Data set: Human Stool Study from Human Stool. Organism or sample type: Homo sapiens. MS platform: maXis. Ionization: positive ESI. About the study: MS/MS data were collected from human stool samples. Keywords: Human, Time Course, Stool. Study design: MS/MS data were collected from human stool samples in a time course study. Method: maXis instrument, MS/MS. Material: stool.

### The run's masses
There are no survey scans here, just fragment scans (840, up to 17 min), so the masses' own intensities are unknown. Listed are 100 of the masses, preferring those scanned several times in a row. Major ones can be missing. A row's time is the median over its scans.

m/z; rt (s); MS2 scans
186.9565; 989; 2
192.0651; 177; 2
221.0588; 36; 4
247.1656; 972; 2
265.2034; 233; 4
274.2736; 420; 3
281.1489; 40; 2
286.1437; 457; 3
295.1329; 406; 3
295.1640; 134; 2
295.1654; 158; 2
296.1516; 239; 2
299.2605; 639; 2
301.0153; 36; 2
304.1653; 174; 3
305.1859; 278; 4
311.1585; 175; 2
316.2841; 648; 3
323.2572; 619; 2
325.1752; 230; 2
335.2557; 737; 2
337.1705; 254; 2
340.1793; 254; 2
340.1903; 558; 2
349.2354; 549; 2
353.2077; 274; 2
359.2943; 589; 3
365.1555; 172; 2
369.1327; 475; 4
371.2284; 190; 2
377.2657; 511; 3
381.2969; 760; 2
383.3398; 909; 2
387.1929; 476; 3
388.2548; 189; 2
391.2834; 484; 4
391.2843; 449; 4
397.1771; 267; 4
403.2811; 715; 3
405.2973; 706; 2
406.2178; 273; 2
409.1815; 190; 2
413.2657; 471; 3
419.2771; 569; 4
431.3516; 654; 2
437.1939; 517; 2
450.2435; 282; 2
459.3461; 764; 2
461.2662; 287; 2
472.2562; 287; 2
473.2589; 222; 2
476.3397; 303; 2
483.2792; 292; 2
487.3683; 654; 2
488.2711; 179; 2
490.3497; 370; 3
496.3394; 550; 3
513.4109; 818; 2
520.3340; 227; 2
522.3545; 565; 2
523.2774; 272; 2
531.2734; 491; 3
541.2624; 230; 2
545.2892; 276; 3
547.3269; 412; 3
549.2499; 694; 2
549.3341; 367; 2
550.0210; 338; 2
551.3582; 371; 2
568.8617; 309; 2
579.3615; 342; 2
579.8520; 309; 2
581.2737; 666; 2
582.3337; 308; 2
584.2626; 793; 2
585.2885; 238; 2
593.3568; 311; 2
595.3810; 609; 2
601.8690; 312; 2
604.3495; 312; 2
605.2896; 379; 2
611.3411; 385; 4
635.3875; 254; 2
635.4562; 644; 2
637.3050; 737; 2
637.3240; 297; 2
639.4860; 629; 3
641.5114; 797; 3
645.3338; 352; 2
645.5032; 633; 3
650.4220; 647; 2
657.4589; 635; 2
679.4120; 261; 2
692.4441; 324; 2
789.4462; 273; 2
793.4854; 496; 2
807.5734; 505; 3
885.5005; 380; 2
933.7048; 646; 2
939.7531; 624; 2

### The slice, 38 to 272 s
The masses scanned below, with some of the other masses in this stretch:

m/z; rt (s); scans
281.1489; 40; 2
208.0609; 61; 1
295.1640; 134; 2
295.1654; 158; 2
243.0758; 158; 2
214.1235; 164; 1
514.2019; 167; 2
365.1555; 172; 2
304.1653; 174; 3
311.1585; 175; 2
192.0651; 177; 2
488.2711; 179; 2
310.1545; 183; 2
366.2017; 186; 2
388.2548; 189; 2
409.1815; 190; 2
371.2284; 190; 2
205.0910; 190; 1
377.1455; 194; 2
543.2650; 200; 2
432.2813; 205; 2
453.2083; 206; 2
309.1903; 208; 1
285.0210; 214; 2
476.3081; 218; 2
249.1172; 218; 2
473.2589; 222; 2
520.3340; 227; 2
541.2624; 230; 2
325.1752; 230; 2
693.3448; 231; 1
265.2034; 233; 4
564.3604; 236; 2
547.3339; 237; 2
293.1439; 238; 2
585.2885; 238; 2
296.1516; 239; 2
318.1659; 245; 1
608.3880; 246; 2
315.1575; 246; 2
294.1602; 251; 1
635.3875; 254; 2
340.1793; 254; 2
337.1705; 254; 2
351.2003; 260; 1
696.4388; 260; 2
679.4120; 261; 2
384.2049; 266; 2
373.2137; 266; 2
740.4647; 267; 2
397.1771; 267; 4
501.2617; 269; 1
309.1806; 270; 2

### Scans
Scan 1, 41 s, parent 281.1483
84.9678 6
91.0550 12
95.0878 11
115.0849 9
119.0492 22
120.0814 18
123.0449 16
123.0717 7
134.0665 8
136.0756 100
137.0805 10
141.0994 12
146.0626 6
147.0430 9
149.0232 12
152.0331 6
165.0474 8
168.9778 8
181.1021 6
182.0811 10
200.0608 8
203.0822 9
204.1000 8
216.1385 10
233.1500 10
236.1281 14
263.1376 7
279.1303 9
C14H21N2O4+; most likely C14H20N2O4 as [M+H]+. No structure assigned. Class: Carboxylic acids and derivatives.
Assigned peaks:
  91.0550 C7H7+
  119.0492 C8H7O+
  120.0814 C8H10N+
  123.0449 C7H7O2+
  136.0756 C8H10NO+
  147.0430 C9H7O2+
  149.0232 C8H5O3+
  182.0811 C9H12NO3+ loss of C5H9NO
  203.0822 C11H11N2O2+
  236.1281 C13H18NO3+ loss of CH3NO
  263.1376 C14H19N2O3+ loss of H2O
Possible structures for C14H20N2O4 [M+H]+ (probability):
  Val-Tyr, CC(C)C(N)C(=O)NC(Cc1ccc(O)cc1)C(=O)O, p=0.09
  2-(5-aminopentanoylamino)-3-(4-hydroxyphenyl)propanoic acid, NCCCCC(=O)NC(Cc1ccc(O)cc1)C(=O)O, p=0.04
  none of these, p=0.87

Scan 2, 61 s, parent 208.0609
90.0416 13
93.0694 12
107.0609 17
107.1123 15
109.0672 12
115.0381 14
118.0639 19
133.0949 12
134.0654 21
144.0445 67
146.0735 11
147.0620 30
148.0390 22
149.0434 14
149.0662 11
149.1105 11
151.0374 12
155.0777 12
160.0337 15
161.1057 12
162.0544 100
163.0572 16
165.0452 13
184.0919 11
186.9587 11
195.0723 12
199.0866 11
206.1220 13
The ion is C10H10NO4+. Much of the strong signal is not assigned to this ion.

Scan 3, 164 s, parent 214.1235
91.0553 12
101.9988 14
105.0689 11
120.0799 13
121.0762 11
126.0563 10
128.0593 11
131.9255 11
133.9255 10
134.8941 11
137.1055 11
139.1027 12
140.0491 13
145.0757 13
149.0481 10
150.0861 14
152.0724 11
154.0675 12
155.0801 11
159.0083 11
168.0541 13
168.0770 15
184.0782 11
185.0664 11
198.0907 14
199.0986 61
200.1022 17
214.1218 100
Tentative formulas, best first: C14H16NO+ 0.58. If C14H16NO+: assigned ions: 198.0907 C13H12NO+, 140.0491 C10H6N+, 120.0799 C8H10N+, 105.0689 C8H9+, 91.0553 C7H7+.

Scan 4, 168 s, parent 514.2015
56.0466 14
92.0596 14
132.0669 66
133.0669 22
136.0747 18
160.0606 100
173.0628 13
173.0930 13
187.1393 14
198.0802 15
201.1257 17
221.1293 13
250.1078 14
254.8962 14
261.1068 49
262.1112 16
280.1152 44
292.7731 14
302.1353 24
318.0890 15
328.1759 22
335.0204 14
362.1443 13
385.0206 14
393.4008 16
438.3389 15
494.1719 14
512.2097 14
C22H32N3O11+; most likely C22H31N3O11 as [M+H]+. No structure assigned. Class: Carboxylic acids and derivatives.
Assigned peaks:
  136.0747 C8H10NO+
  160.0606 C6H10NO4+
  173.0930 C7H13N2O3+
  201.1257 C12H15N3+•
  221.1293 C12H17N2O2+
  250.1078 C13H16NO4+
  261.1068 C10H17N2O6+
  302.1353 C12H20N3O6+
  328.1759 C16H26NO6+
  362.1443 C15H24NO9+
Possible structures for C22H31N3O11 [M+H]+ (probability):
  O=C(O)CN(CCN(CC(=O)O)CC(=O)O)CCN(CC(=O)O)C(COCc1ccccc1)C(=O)O, p=0.46
  none of these, p=0.54

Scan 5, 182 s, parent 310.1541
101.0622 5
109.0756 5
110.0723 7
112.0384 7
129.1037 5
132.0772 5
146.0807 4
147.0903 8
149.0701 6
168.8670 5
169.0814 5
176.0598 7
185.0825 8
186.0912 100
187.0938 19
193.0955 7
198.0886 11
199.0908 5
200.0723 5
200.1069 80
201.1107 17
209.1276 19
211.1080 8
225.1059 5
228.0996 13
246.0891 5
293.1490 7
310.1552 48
C18H20N3O2+; most likely C18H19N3O2 as [M+H]+. No structure assigned. Class: Indoles and derivatives.
Assigned peaks:
  109.0756 C6H9N2+
  112.0384 C5H6NO2+
  132.0772 C4H10N3O2+
  149.0701 C8H9N2O+
  186.0912 C12H12NO+
  200.1069 C13H14NO+
  310.1552 C18H20N3O2+ (precursor)
Possible structures for C18H19N3O2 [M+H]+ (probability):
  Cc1nccn1CC1CCc2c(c3cccc(O)c3n2C)C1=O, p=0.27
  Cc1nccn1CC1CCc2c(c3ccc(O)cc3n2C)C1=O, p=0.13
  Cc1nccn1CC1CCc2c(c3cc(O)ccc3n2C)C1=O, p=0.10
  none of these, p=0.50

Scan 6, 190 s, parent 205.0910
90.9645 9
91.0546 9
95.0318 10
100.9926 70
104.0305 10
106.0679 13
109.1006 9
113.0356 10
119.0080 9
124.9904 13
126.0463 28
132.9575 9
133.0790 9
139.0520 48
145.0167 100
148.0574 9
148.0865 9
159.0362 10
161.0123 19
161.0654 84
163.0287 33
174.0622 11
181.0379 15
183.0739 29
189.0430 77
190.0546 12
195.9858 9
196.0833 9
No confident match or formula.

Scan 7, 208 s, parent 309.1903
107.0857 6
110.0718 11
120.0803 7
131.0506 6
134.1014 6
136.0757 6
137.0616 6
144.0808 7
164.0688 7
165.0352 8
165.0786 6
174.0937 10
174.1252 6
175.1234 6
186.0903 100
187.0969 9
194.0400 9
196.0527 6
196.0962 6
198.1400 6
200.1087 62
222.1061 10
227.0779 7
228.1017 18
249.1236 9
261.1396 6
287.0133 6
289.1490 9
Small ions: 144.0808 C10H10N+, 120.0803 C8H10N+, 107.0857 C8H11+.

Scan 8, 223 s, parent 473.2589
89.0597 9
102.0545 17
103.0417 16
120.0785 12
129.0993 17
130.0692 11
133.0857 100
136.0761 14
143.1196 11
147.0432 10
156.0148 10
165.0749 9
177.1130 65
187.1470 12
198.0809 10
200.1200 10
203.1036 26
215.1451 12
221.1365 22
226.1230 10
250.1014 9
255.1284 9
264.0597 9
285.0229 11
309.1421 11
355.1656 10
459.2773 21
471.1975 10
Best ion formula, uncertain: C20H41O12+. A better scan would help confirm this.

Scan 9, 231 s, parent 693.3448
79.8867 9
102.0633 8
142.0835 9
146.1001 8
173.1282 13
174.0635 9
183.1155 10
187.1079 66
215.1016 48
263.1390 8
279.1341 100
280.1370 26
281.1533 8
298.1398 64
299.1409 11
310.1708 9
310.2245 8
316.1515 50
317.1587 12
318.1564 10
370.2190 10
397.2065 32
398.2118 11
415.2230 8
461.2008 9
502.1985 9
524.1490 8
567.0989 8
C32H49N6O11+; most likely C32H48N6O11 as [M+H]+. No structure assigned. Class: Polypeptides.
Assigned peaks:
  173.1282 C8H17N2O2+
  187.1079 C8H15N2O3+
  263.1390 C14H19N2O3+
  281.1533 C19H21O2+
  298.1398 C13H20N3O5+
  310.1708 C10H24N5O6+
  316.1515 C13H22N3O6+
  415.2230 C23H31N2O5+
Possible structures for C32H48N6O11 [M+H]+ (probability):
  CC(C)C(NC(=O)C(N)CC(=O)O)C(=O)NC(C(=O)NC(C(=O)N1CCCC1C(=O)NC(Cc1ccc(O)cc1)C(=O)O)C(C)C)C(C)O (in silico), p=0.20
  none of these, p=0.80

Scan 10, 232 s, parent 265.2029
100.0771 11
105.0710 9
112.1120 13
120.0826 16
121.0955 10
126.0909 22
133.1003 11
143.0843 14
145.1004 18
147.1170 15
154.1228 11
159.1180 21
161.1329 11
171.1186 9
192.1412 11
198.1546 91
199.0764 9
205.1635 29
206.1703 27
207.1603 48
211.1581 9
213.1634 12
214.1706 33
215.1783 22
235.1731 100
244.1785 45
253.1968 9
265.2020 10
Small ions: 112.1120 C7H14N+.

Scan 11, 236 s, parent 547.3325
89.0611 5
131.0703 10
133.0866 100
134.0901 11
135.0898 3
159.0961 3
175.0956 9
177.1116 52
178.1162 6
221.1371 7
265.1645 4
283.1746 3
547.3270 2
The ion is C24H51O13+. Class: Organooxygen compounds.
Assigned peaks:
  131.0703 C6H11O3+
  133.0866 C6H13O3+
  175.0956 C8H15O4+
  177.1116 C8H17O4+
  221.1371 C10H21O5+
  265.1645 C12H25O6+
  547.3270 C24H51O13+ (precursor)

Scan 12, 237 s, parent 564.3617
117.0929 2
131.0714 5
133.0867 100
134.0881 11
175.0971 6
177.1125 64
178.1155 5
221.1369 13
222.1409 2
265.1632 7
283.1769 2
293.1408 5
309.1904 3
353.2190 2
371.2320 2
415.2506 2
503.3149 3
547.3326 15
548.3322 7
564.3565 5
[M+NH4]+ of C24H50O13, probably dodecaethylene glycol, OCCOCCOCCOCCOCCOCCOCCOCCOCCOCCOCCOCCO. Class: Organooxygen compounds.
Assigned peaks:
  133.0867 C6H13O3+ (piece *CCOCCOCCO)
  175.0971 C8H15O4+
  177.1125 C8H17O4+ (piece *CCOCCOCCOCCO)
  265.1632 C12H25O6+ (piece *CCOCCOCCOCCOCCOCCO)
  547.3326 C24H51O13+ loss of NH3
  564.3565 C24H54NO13+ (precursor)
Possible structures for C24H50O13 [M+NH4]+ (probability):
  dodecaethylene glycol, OCCOCCOCCOCCOCCOCCOCCOCCOCCOCCOCCOCCO, p=0.88
  none of these, p=0.12

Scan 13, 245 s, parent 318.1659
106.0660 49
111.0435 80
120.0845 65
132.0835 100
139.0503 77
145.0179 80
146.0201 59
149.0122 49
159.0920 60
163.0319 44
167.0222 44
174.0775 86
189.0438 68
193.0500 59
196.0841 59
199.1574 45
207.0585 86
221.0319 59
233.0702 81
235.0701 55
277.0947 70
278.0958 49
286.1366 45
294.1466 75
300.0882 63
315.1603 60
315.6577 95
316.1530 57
Best ion formula, uncertain: C13H24N3O6+. This spectrum alone may not be enough to confirm it. Much of the strong signal is not assigned to this ion.

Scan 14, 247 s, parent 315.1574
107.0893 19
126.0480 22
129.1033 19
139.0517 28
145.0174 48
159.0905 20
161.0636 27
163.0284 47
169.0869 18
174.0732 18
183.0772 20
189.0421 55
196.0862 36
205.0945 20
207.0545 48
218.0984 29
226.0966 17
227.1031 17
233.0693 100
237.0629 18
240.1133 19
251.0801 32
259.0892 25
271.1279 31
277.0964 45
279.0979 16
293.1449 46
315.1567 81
Small ions: 169.0869 C9H13O3+, 129.1033 C6H13N2O+.

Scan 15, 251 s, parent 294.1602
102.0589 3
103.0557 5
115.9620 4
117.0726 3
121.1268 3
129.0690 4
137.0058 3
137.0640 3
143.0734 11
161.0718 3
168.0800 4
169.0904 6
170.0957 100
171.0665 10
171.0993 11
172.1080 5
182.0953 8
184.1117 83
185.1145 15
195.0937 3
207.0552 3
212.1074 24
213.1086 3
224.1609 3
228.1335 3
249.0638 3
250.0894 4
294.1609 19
[M+H]+ of C18H19N3O, probably ondansetron, Cc1nccn1CC1CCc2c(c3ccccc3n2C)C1=O. Class: Indoles and derivatives.
Assigned peaks:
  143.0734 C10H9N+•
  170.0957 C12H12N+
  182.0953 C13H12N+
  184.1117 C13H14N+
  212.1074 C14H14NO+ (piece *CC1CCc2c(c3ccccc3n2C)C1=O)
  294.1609 C18H20N3O+ (precursor)
Possible structures for C18H19N3O [M+H]+ (probability):
  ondansetron, Cc1nccn1CC1CCc2c(c3ccccc3n2C)C1=O, p=0.80
  none of these, p=0.20

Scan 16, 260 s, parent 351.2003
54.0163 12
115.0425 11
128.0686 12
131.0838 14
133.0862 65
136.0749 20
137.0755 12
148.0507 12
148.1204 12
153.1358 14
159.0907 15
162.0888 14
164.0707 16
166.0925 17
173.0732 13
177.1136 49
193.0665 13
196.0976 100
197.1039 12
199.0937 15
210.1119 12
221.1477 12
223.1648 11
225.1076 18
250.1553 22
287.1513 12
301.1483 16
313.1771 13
Neutral losses: C8H13NO5 to 148.1204. Small ions: 133.0862 C6H13O3+. Often a marker: 133.0862 (polyethylene glycol unit); isomers are possible.

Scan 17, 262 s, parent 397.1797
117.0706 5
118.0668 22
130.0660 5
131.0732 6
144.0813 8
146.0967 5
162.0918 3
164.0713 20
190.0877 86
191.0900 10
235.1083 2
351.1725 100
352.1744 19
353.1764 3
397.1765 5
Small ions: 146.0967 C10H12N+, 144.0813 C10H10N+, 117.0706 C9H9+.

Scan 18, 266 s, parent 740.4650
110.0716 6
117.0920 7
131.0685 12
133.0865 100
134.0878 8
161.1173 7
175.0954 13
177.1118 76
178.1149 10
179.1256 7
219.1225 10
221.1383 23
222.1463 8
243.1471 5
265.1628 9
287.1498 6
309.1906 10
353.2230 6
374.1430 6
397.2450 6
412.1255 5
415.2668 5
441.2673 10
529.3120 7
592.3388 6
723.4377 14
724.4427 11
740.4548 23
Likely HO-PEG16-OH, OCCOCCOCCOCCOCCOCCOCCOCCOCCOCCOCCOCCOCCOCCOCCOCCO or a close isomer (C32H66O17, [M+NH4]+).
Assigned peaks:
  117.0920 C6H13O2+
  133.0865 C6H13O3+
  161.1173 C8H17O3+
  175.0954 C8H15O4+
  177.1118 C8H17O4+
  219.1225 C10H19O5+
  221.1383 C10H21O5+
  287.1498 C14H23O6+
  309.1906 C14H29O7+
  374.1430 C16H24NO9+
  397.2450 C18H37O9+
  723.4377 C32H67O17+ loss of NH3
Possible structures for C32H66O17 [M+NH4]+ (probability):
  HO-PEG16-OH, OCCOCCOCCOCCOCCOCCOCCOCCOCCOCCOCCOCCOCCOCCOCCOCCO, p=0.46
  CCOC(O)COCCOCCOCCOCCOCCOCCOCCOCCOCCOCCOCCOCCOCCOCCO, p=0.05
  none of these, p=0.49

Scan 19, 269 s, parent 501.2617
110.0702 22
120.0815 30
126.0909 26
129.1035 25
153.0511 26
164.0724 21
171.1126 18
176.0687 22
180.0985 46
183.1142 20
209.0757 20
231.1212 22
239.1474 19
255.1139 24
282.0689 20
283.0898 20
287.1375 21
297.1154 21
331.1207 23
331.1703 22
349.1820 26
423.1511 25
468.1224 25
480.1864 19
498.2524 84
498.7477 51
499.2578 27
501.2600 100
Small ions: 120.0815 C8H10N+. Often a marker: 120.0815 (phenylalanine immonium); isomers are possible.

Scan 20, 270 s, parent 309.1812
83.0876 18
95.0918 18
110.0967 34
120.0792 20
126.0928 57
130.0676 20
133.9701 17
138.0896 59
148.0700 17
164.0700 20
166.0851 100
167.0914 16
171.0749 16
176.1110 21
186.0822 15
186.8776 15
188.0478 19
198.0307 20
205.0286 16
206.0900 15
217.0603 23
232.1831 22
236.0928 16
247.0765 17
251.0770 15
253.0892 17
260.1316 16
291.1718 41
Best ion formula, uncertain: C16H25N2O4+. Much of the strong signal is not assigned to this ion.

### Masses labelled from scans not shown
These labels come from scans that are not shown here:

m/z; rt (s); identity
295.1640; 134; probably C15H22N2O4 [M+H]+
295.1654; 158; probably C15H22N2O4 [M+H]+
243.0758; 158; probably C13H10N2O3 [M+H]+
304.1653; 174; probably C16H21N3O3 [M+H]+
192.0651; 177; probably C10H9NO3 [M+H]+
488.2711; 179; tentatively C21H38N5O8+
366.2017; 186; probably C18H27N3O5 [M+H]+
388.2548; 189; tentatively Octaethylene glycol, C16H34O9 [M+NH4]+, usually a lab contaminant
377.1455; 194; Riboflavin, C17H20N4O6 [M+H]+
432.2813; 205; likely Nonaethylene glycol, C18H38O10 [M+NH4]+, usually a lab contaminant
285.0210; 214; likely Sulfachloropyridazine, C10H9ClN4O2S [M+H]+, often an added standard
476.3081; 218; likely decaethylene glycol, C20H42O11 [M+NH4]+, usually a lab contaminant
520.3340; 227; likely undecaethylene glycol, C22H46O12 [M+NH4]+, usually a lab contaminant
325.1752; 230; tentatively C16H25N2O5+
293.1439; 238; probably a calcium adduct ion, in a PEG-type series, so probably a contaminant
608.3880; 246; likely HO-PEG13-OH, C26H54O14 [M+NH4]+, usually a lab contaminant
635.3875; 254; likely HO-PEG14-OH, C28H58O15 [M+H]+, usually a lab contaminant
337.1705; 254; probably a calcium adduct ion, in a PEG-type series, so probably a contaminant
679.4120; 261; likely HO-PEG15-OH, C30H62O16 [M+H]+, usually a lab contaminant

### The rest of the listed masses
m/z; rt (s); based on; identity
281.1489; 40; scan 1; probably C14H20N2O4 [M+H]+
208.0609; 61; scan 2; probably C10H10NO4+ (the spectrum may be mixed)
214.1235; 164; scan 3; unknown
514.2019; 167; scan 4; probably C22H31N3O11 [M+H]+
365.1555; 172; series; probably an ethoxylated polymer, in a series with steps of C2H4O
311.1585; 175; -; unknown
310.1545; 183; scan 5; probably C18H19N3O2 [M+H]+
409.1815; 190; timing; probably [M+K]+ of the molecule that gives 388.2548 (tentatively Octaethylene glycol), usually a lab contaminant
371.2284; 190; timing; probably [M+H]+ of the molecule that gives 388.2548 (tentatively Octaethylene glycol), usually a lab contaminant
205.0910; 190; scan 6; unknown
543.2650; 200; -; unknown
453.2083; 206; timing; probably [M+K]+ of the molecule that gives 432.2813 (likely Nonaethylene glycol), usually a lab contaminant
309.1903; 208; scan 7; unknown
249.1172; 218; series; probably an ethoxylated polymer, in a series with steps of C2H4O
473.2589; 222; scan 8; tentatively C20H41O12+
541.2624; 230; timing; probably [M+K]+ of the molecule that gives 520.3340 (likely undecaethylene glycol), usually a lab contaminant
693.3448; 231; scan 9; probably C32H48N6O11 [M+H]+
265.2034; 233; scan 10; unknown
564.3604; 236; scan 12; likely dodecaethylene glycol, C24H50O13 [M+NH4]+, usually a lab contaminant
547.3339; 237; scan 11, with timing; probably [M+H]+ of the molecule that gives 564.3604 (likely dodecaethylene glycol), usually a lab contaminant
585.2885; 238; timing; probably [M+K]+ of the molecule that gives 564.3604 (likely dodecaethylene glycol), usually a lab contaminant
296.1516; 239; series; probably an ethoxylated polymer, in a series with steps of C2H4O
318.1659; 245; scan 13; tentatively C13H24N3O6+ (the spectrum may be mixed)
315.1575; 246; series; probably an ethoxylated polymer, in a series with steps of C2H4O
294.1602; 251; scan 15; likely ondansetron, C18H19N3O [M+H]+
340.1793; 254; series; probably an ethoxylated polymer, in a series with steps of C2H4O
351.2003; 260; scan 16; unknown
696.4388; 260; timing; probably [M+NH4]+ of the molecule that gives 679.4120 (likely HO-PEG15-OH), usually a lab contaminant
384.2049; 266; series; probably an ethoxylated polymer, in a series with steps of C2H4O
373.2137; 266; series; probably an ethoxylated polymer, in a series with steps of C2H4O
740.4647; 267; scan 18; likely HO-PEG16-OH or an isomer, C32H66O17 [M+NH4]+, usually a lab contaminant
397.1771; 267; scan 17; unknown
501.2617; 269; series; probably an ethoxylated polymer, in a series with steps of C2H4O
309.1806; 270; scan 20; tentatively C16H25N2O4+ (the spectrum may be mixed)

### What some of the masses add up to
- At 189 s, 3 masses probably come from one molecule, tentatively Octaethylene glycol (C16H34O9), usually a lab contaminant: 388.2548 [M+NH4]+, 371.2284 [M+H]+ and 409.1815 [M+K]+.
- At 205 s, 2 masses probably come from one molecule, likely Nonaethylene glycol (C18H38O10), usually a lab contaminant: 432.2813 [M+NH4]+ and 453.2083 [M+K]+.
- At 227 s, 2 masses probably come from one molecule, likely undecaethylene glycol (C22H46O12), usually a lab contaminant: 520.3340 [M+NH4]+ and 541.2624 [M+K]+.
- At 236 s, 3 masses probably come from one molecule, likely dodecaethylene glycol (C24H50O13), usually a lab contaminant: 564.3604 [M+NH4]+, 547.3339 [M+H]+ and 585.2885 [M+K]+.
- At 261 s, 2 masses probably come from one molecule, likely HO-PEG15-OH (C30H62O16), usually a lab contaminant: 679.4120 [M+H]+ and 696.4388 [M+NH4]+.